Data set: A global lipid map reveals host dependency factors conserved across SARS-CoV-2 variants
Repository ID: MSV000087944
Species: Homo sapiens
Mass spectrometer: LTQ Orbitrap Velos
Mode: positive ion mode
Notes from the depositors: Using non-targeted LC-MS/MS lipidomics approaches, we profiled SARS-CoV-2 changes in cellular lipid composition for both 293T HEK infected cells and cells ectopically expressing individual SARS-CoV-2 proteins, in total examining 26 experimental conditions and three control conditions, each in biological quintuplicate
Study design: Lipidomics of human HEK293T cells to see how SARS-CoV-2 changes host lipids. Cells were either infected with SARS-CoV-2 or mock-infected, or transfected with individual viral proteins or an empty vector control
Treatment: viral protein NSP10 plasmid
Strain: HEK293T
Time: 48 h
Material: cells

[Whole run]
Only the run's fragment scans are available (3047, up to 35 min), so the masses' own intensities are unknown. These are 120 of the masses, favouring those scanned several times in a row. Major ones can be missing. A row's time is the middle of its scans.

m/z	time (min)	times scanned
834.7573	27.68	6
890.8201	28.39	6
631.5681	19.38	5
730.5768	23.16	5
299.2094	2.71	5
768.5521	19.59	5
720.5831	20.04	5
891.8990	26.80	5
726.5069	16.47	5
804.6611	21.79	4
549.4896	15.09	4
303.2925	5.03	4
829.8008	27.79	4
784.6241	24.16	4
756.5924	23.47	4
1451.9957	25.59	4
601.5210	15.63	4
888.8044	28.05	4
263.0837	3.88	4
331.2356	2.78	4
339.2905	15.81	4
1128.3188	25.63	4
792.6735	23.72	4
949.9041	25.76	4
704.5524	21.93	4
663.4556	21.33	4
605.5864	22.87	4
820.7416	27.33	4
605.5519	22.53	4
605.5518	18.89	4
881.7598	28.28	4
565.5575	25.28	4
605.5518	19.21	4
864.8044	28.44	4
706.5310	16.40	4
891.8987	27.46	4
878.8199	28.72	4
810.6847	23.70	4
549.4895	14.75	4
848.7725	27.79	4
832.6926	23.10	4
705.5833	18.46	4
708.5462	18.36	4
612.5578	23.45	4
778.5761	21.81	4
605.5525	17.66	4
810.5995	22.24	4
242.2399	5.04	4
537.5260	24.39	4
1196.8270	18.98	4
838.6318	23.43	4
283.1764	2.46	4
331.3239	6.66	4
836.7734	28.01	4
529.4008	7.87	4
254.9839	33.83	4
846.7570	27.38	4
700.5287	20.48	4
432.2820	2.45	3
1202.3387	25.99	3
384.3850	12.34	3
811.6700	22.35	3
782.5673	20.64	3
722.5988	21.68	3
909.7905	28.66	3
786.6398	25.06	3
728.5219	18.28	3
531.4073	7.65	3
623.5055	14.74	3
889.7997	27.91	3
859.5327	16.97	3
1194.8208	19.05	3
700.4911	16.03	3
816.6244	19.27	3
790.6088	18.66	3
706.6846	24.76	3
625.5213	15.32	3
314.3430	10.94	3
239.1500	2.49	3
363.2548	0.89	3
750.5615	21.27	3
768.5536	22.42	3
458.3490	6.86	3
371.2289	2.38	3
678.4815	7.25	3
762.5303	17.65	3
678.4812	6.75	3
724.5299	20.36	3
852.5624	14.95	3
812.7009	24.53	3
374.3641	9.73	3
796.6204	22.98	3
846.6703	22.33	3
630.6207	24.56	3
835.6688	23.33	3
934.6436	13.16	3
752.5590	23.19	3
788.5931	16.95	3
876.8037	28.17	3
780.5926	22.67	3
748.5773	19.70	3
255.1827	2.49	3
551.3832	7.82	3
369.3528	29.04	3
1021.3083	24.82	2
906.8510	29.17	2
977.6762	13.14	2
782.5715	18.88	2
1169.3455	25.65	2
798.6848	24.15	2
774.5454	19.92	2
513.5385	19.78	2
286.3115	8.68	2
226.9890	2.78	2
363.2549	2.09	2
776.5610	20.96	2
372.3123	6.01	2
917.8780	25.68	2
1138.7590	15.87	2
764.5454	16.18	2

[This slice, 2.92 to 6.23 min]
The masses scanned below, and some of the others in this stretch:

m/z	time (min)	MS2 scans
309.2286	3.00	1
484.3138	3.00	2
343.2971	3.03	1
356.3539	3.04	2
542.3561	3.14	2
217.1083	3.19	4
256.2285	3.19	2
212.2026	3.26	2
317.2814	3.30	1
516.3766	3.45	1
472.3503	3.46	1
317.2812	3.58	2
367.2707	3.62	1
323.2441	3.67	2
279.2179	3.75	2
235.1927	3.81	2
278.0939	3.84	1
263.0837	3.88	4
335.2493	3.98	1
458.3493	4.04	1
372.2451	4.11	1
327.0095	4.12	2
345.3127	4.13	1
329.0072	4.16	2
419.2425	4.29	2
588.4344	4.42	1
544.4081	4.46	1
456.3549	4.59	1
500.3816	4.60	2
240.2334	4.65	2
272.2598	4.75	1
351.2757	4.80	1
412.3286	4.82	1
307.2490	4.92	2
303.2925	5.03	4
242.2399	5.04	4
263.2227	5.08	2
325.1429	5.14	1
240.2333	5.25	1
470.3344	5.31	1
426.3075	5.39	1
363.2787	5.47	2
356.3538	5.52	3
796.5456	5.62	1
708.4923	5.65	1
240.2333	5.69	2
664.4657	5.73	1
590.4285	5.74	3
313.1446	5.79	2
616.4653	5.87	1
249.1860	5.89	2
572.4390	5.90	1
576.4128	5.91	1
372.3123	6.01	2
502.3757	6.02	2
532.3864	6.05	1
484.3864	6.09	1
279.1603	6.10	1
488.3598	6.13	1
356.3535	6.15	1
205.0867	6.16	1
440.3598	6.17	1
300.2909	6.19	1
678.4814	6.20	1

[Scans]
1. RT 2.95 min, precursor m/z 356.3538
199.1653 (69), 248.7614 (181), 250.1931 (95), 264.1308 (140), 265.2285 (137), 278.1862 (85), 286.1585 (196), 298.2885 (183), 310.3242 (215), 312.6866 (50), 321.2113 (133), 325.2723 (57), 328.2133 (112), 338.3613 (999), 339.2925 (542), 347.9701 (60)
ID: Ion formula probably C22H46NO2+. Some main peaks are unassigned, so the spectrum may be mixed.

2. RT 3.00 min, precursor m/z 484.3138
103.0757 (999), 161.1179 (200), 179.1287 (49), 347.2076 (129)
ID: Fragments with one fitting formula: 161.1179 C8H17O3+, 103.0757 C5H11O2+. Formula: undetermined. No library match.

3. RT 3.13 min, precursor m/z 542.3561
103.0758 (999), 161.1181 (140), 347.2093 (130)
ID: Fragments with one fitting formula: 161.1181 C8H17O3+, 103.0758 C5H11O2+. Formula: undetermined. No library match.

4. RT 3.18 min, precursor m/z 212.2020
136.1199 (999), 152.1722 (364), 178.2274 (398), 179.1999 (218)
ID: Ion formula probably C13H26NO+. This scan alone may not settle the call. Some main peaks are unassigned, so the spectrum may be mixed.

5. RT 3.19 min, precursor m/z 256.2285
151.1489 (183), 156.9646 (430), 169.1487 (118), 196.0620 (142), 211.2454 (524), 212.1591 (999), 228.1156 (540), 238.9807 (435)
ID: Ion formula probably C15H30NO2+. This scan alone may not settle the call. Some main peaks are unassigned, so the spectrum may be mixed.

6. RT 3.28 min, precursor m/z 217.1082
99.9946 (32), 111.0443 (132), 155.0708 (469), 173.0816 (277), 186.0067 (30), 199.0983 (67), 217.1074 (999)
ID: Neutral losses: H2O to 199.0983. Fragments with one fitting formula: 173.0816 C8H13O4+, 155.0708 C8H11O3+, 111.0443 C6H7O2+. Candidate ion formulas, none certain: C10H17O5+, score 0.70. The first would be C10H16O5 as [M+H]+. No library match.

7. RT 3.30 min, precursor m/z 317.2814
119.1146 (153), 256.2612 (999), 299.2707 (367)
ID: Neutral losses: H2O to 299.2707. Composition C17H37N2O3+; not identified further. This scan alone may not settle the call.

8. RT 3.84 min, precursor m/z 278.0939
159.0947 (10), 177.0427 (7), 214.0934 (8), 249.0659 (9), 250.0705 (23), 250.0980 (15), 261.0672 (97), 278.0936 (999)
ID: Assigned product ions: 261.0672 C16H9N2O2+, 250.0980 C15H12N3O+, 249.0659 C15H9N2O2+. Composition C16H12N3O2+; not identified further.
Candidates for C16H11N3O2 [M+H]+, with the chance of each:
- Sclerotigenin, O=c1c2ccccc2nc2n1-c1ccccc1C(O)=NC2 0.17
- not listed 0.83

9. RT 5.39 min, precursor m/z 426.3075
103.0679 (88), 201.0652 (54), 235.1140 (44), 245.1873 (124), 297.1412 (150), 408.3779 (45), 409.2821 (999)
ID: Neutral losses: NH3 to 409.2821. Formula: undetermined. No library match.

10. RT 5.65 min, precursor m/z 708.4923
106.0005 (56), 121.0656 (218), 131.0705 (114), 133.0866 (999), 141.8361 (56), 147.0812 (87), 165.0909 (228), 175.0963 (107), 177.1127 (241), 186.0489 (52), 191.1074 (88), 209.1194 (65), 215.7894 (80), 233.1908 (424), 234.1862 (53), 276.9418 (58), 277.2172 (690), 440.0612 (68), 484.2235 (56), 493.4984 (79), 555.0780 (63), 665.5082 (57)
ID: Fragments: 277.2172 C18H29O2+, 133.0866 C6H13O3+. C36H70NO12+; most likely C36H66O12 as [M+NH4]+. No structure assigned.
Candidates for C36H66O12 [M+NH4]+, with the chance of each:
- Octoxynol-11, CC(C)(C)CC(C)(C)c1ccc(OCCOCCOCCOCCOCCOCCOCCOCCOCCOCCOCCO)cc1 0.44
- CCCCCCCCc1ccc(OCCOCCOCCOCCOCCOCCOCCOCCOCCOCCOCCO)cc1 0.20
- not listed 0.36

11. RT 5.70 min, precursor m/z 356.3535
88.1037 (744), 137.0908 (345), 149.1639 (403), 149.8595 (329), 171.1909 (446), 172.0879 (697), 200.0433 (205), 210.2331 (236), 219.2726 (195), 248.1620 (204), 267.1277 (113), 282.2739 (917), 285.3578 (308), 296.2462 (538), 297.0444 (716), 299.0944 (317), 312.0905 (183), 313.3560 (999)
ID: Ion formula probably C22H46NO2+. Some main peaks are unassigned, so the spectrum may be mixed.

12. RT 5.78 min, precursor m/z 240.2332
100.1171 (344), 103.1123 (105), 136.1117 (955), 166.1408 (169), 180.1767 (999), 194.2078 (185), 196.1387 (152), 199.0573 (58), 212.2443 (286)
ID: Ion formula probably C15H30NO+. This scan alone may not settle the call. Some main peaks are unassigned, so the spectrum may be mixed.

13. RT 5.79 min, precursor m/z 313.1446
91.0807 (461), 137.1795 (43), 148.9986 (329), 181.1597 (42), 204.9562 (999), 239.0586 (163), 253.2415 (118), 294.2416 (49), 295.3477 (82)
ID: Composition C19H21O4+; not identified further. This scan alone may not settle the call. Some main peaks are unassigned, so the spectrum may be mixed.

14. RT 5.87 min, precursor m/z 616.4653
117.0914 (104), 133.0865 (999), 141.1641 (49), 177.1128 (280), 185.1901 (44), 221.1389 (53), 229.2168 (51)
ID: Tentatively CCCCCCCCCCOCCOCCOCCOCCOCCOCCOCCOCCOCCOCCO or a related isomer (C30H62O11, [M+NH4]+). Class: Organooxygen compounds.

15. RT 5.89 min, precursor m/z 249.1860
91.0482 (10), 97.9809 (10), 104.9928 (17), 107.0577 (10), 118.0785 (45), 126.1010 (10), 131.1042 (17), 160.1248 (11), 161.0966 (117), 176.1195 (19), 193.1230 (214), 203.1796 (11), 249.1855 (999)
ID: Fragment formulas: 203.1796 C15H23+, 193.1230 C12H17O2+, 161.0966 C11H13O+. Composition C16H25O2+; not identified further.
Candidates for C16H24O2 [M+H]+, with the chance of each:
- CCC(C)(C)C1=CC(=O)C=C(CC(C)(C)C)C1=O 0.11
- COC=C1C=C(C(C)(C)C)C(=O)C(C(C)(C)C)=C1 0.04
- 6-ethoxy-2,2,5,7,8-pentamethyl-3,4-dihydrochromene, CCOc1c(C)c(C)c2c(c1C)CCC(C)(C)O2 0.03
- not listed 0.82

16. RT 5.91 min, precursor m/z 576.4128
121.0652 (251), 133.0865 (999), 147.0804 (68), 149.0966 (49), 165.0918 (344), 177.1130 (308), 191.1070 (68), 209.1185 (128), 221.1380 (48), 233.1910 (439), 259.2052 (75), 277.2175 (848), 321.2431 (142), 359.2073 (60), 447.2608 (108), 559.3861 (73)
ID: Tentatively Anapoe-X-114, CC(C)(C)CC(C)(C)c1ccc(OCCOCCOCCOCCOCCOCCOCCOCCO)cc1 (C30H54O9, [M+NH4]+). Class: Benzene and substituted derivatives.
Candidates for C30H54O9 [M+NH4]+, with the chance of each:
- Anapoe-X-114, CC(C)(C)CC(C)(C)c1ccc(OCCOCCOCCOCCOCCOCCOCCOCCO)cc1 0.61
- not listed 0.39

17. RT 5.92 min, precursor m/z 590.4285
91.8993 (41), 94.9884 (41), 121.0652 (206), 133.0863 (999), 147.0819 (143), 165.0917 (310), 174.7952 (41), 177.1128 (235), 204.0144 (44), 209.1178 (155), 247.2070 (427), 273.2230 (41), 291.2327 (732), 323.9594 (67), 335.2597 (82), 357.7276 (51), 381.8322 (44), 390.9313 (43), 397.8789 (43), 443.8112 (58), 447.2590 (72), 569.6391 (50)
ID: Tentatively CCCCCCCCCc1ccc(OCCOCCOCCOCCOCCOCCOCCOCCO)cc1 or a related isomer (C31H56O9, [M+NH4]+).
Candidates for C31H56O9 [M+NH4]+, with the chance of each:
- CCCCCCCCCc1ccc(OCCOCCOCCOCCOCCOCCOCCOCCO)cc1 0.29
- CCC(C)CCC(CC)c1ccc(OCCOCCOCCOCCOCCOCCOCCOCCO)cc1 0.04
- CCCCCCC(C)(C)c1ccc(OCCOCCOCCOCCOCCOCCOCCOCCO)cc1 0.04
- CCCCC(CCCC)c1ccc(OCCOCCOCCOCCOCCOCCOCCOCCO)cc1 0.03
- not listed 0.60

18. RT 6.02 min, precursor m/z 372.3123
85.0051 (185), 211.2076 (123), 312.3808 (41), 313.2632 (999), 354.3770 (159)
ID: Ion formula probably C21H42NO4+.

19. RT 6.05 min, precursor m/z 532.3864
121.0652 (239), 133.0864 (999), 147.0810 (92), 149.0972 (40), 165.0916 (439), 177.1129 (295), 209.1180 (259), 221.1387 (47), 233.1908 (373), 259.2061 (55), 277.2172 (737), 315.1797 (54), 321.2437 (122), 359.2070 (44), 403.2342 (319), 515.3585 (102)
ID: Likely CC(C)(C)CC(C)(C)c1ccc(OCCOCCOCCOCCOCCOCCOCCO)cc1 (C28H50O8, [M+NH4]+). Class: Benzene and substituted derivatives.
Candidates for C28H50O8 [M+NH4]+, with the chance of each:
- CC(C)(C)CC(C)(C)c1ccc(OCCOCCOCCOCCOCCOCCOCCO)cc1 0.74
- not listed 0.26

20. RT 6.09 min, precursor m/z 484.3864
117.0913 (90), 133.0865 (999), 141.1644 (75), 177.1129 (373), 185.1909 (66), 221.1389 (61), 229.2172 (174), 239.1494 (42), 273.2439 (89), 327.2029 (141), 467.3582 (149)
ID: Tentatively CCCCCCCCCCOCCOCCOCCOCCOCCOCCOCCO or a related isomer (C24H50O8, [M+NH4]+). Class: Organooxygen compounds.

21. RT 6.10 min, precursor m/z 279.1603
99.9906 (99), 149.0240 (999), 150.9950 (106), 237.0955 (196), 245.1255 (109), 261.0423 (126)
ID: C16H23O4+; most likely C16H22O4 as [M+H]+. No structure assigned. Class: Benzene and substituted derivatives.
Candidates for C16H22O4 [M+H]+, with the chance of each:
- Diisobutyl phthalate, CC(C)COC(=O)c1ccccc1C(=O)OCC(C)C 0.21
- Octyl hydrogen phthalate, CCCCCCCCOC(=O)c1ccccc1C(=O)O 0.06
- Dibutyl phthalate, CCCCOC(=O)c1ccccc1C(=O)OCCCC 0.05
- not listed 0.68

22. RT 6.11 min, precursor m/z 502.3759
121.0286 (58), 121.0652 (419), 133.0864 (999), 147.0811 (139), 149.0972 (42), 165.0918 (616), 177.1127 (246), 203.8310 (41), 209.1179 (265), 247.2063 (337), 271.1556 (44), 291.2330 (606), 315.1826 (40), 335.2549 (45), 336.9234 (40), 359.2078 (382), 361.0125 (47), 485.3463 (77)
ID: Tentatively CCCCCCCCCc1ccc(OCCOCCOCCOCCOCCOCCO)cc1 or a related isomer (C27H48O7, [M+NH4]+). Class: Benzene and substituted derivatives.
Candidates for C27H48O7 [M+NH4]+, with the chance of each:
- CCCCCCCCCc1ccc(OCCOCCOCCOCCOCCOCCO)cc1 0.37
- CCCCCCC(C)(C)c1ccc(OCCOCCOCCOCCOCCOCCO)cc1 0.29
- CCC(C)CCC(CC)c1ccc(OCCOCCOCCOCCOCCOCCO)cc1 0.04
- not listed 0.30

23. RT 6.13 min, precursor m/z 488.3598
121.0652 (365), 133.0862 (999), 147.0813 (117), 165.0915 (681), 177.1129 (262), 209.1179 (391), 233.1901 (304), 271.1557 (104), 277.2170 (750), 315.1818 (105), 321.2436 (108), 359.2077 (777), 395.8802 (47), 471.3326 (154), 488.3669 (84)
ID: Neutral losses: NH3 to 471.3326. Fragment formulas: 359.2077 C18H31O7+, 209.1179 C12H17O3+, 165.0915 C10H13O2+. Likely CC(C)(C)CC(C)(C)c1ccc(OCCOCCOCCOCCOCCOCCO)cc1 (C26H46O7, [M+NH4]+). Class: Benzene and substituted derivatives.
Candidates for C26H46O7 [M+NH4]+, with the chance of each:
- CC(C)(C)CC(C)(C)c1ccc(OCCOCCOCCOCCOCCOCCO)cc1 0.73
- not listed 0.27

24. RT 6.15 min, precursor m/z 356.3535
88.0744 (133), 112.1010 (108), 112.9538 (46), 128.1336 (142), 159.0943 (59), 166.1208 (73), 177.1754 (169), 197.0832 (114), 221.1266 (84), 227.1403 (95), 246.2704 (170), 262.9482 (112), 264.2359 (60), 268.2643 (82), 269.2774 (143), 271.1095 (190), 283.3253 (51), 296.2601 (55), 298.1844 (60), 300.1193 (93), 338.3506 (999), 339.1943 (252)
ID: Ion formula probably C22H46NO2+. Some main peaks are unassigned, so the spectrum may be mixed.

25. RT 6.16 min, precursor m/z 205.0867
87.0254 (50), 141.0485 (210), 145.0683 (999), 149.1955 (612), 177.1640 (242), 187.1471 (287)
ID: Ion formula probably C12H13O3+. This scan alone may not settle the call. Some main peaks are unassigned, so the spectrum may be mixed.

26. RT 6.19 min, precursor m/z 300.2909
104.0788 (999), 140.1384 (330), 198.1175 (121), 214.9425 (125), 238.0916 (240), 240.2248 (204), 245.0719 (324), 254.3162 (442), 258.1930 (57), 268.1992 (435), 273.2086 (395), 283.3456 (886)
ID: Composition C18H38NO2+; not identified further. Some main peaks are unassigned, so the spectrum may be mixed.

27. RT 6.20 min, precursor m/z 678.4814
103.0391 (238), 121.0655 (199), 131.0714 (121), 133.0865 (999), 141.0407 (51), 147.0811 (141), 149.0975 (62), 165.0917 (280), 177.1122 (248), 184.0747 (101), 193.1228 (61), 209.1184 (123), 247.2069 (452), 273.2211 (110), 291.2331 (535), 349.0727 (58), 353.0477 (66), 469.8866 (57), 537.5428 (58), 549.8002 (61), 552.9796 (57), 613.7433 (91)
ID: Fragment formulas: 291.2331 C19H31O2+, 247.2069 C17H27O+, 133.0865 C6H13O3+. Tentatively CCCCCCCCCc1ccc(OCCOCCOCCOCCOCCOCCOCCOCCOCCOCCO)cc1 or a related isomer (C35H64O11, [M+NH4]+). Class: Phenol ethers.
Candidates for C35H64O11 [M+NH4]+, with the chance of each:
- CCCCCCCCCc1ccc(OCCOCCOCCOCCOCCOCCOCCOCCOCCOCCO)cc1 0.34
- CC(C)CC(C)CC(C)c1ccc(OCCOCCOCCOCCOCCOCCOCCOCCOCCOCCO)cc1 0.06
- CCC(C)CCC(CC)c1ccc(OCCOCCOCCOCCOCCOCCOCCOCCOCCOCCO)cc1 0.06
- CCCCCCC(C)(C)c1ccc(OCCOCCOCCOCCOCCOCCOCCOCCOCCOCCO)cc1 0.04
- CC(C)CCCCCCc1ccc(OCCOCCOCCOCCOCCOCCOCCOCCOCCOCCO)cc1 0.03
- not listed 0.47

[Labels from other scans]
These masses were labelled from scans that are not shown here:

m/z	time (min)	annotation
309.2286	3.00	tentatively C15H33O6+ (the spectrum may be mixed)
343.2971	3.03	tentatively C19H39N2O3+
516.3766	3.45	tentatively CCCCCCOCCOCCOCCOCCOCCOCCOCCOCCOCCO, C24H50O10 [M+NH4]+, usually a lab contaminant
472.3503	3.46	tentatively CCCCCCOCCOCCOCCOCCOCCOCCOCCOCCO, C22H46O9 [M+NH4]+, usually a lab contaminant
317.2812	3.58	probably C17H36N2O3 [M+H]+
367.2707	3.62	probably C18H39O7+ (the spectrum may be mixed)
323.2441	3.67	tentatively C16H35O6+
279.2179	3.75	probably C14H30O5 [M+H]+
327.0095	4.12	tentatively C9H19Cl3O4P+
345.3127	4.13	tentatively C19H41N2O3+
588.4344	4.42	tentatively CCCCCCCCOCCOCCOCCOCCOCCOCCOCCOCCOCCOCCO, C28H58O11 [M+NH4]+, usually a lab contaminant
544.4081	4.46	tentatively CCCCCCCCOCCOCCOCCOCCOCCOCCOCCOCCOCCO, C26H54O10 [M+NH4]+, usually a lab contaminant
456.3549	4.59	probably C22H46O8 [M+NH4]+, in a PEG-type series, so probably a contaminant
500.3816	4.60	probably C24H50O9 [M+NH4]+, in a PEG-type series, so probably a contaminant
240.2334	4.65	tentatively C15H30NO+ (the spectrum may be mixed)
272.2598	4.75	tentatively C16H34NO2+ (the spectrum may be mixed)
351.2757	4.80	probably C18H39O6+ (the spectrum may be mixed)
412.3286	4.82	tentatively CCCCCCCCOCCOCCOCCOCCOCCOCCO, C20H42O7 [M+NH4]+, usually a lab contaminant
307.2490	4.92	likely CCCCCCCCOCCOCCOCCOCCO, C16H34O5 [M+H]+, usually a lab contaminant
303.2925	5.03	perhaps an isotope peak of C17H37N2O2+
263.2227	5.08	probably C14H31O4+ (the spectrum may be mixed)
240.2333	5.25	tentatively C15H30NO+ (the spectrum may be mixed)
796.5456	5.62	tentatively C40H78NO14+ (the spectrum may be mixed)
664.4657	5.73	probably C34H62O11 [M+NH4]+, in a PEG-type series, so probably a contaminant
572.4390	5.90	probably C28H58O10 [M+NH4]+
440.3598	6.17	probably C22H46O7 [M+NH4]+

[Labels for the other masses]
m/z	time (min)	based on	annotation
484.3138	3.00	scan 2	not assigned
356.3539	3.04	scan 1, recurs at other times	tentatively C22H46NO2+ (the spectrum may be mixed) (perhaps background, or a peak's tail)
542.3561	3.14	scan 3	not assigned
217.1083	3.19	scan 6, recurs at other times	not assigned (perhaps background, or a peak's tail)
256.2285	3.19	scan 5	tentatively C15H30NO2+ (the spectrum may be mixed)
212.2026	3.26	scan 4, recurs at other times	tentatively C13H26NO+ (the spectrum may be mixed) (perhaps background, or a peak's tail)
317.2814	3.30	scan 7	probably C17H37N2O3+
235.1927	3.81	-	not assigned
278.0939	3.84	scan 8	C16H12N3O2+
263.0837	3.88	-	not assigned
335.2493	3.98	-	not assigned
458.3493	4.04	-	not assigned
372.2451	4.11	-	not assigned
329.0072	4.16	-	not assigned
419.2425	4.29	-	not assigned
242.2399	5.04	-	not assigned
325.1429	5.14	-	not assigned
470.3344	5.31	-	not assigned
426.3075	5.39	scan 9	not assigned
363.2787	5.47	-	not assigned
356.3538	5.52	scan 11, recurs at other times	tentatively C22H46NO2+ (the spectrum may be mixed) (perhaps background, or a peak's tail)
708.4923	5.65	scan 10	probably C36H66O12 [M+NH4]+, in a PEG-type series, so probably a contaminant
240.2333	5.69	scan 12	tentatively C15H30NO+ (the spectrum may be mixed)
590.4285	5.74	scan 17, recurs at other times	tentatively CCCCCCCCCc1ccc(OCCOCCOCCOCCOCCOCCOCCOCCO)cc1 or an isomer, C31H56O9 [M+NH4]+, usually a lab contaminant (perhaps background, or a peak's tail)
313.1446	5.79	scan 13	probably C19H21O4+ (the spectrum may be mixed)
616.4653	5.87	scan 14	tentatively CCCCCCCCCCOCCOCCOCCOCCOCCOCCOCCOCCOCCOCCO or an isomer, C30H62O11 [M+NH4]+, usually a lab contaminant
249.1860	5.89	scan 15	C16H25O2+
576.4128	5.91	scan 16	tentatively Anapoe-X-114, C30H54O9 [M+NH4]+, usually a lab contaminant
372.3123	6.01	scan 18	tentatively C21H42NO4+
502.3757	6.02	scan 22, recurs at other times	tentatively CCCCCCCCCc1ccc(OCCOCCOCCOCCOCCOCCO)cc1 or an isomer, C27H48O7 [M+NH4]+, usually a lab contaminant (perhaps background, or a peak's tail)
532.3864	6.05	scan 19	likely CC(C)(C)CC(C)(C)c1ccc(OCCOCCOCCOCCOCCOCCOCCO)cc1, C28H50O8 [M+NH4]+, usually a lab contaminant
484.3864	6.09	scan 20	tentatively CCCCCCCCCCOCCOCCOCCOCCOCCOCCOCCO or an isomer, C24H50O8 [M+NH4]+, usually a lab contaminant
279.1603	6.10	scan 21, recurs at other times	probably C16H22O4 [M+H]+ (perhaps background, or a peak's tail)
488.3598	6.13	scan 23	likely CC(C)(C)CC(C)(C)c1ccc(OCCOCCOCCOCCOCCOCCO)cc1, C26H46O7 [M+NH4]+, usually a lab contaminant
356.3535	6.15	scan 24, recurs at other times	tentatively C22H46NO2+ (the spectrum may be mixed) (perhaps background, or a peak's tail)
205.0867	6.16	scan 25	tentatively C12H13O3+ (the spectrum may be mixed)
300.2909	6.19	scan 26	probably C18H38NO2+ (the spectrum may be mixed)
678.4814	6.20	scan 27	tentatively CCCCCCCCCc1ccc(OCCOCCOCCOCCOCCOCCOCCOCCOCCOCCO)cc1 or an isomer, C35H64O11 [M+NH4]+, usually a lab contaminant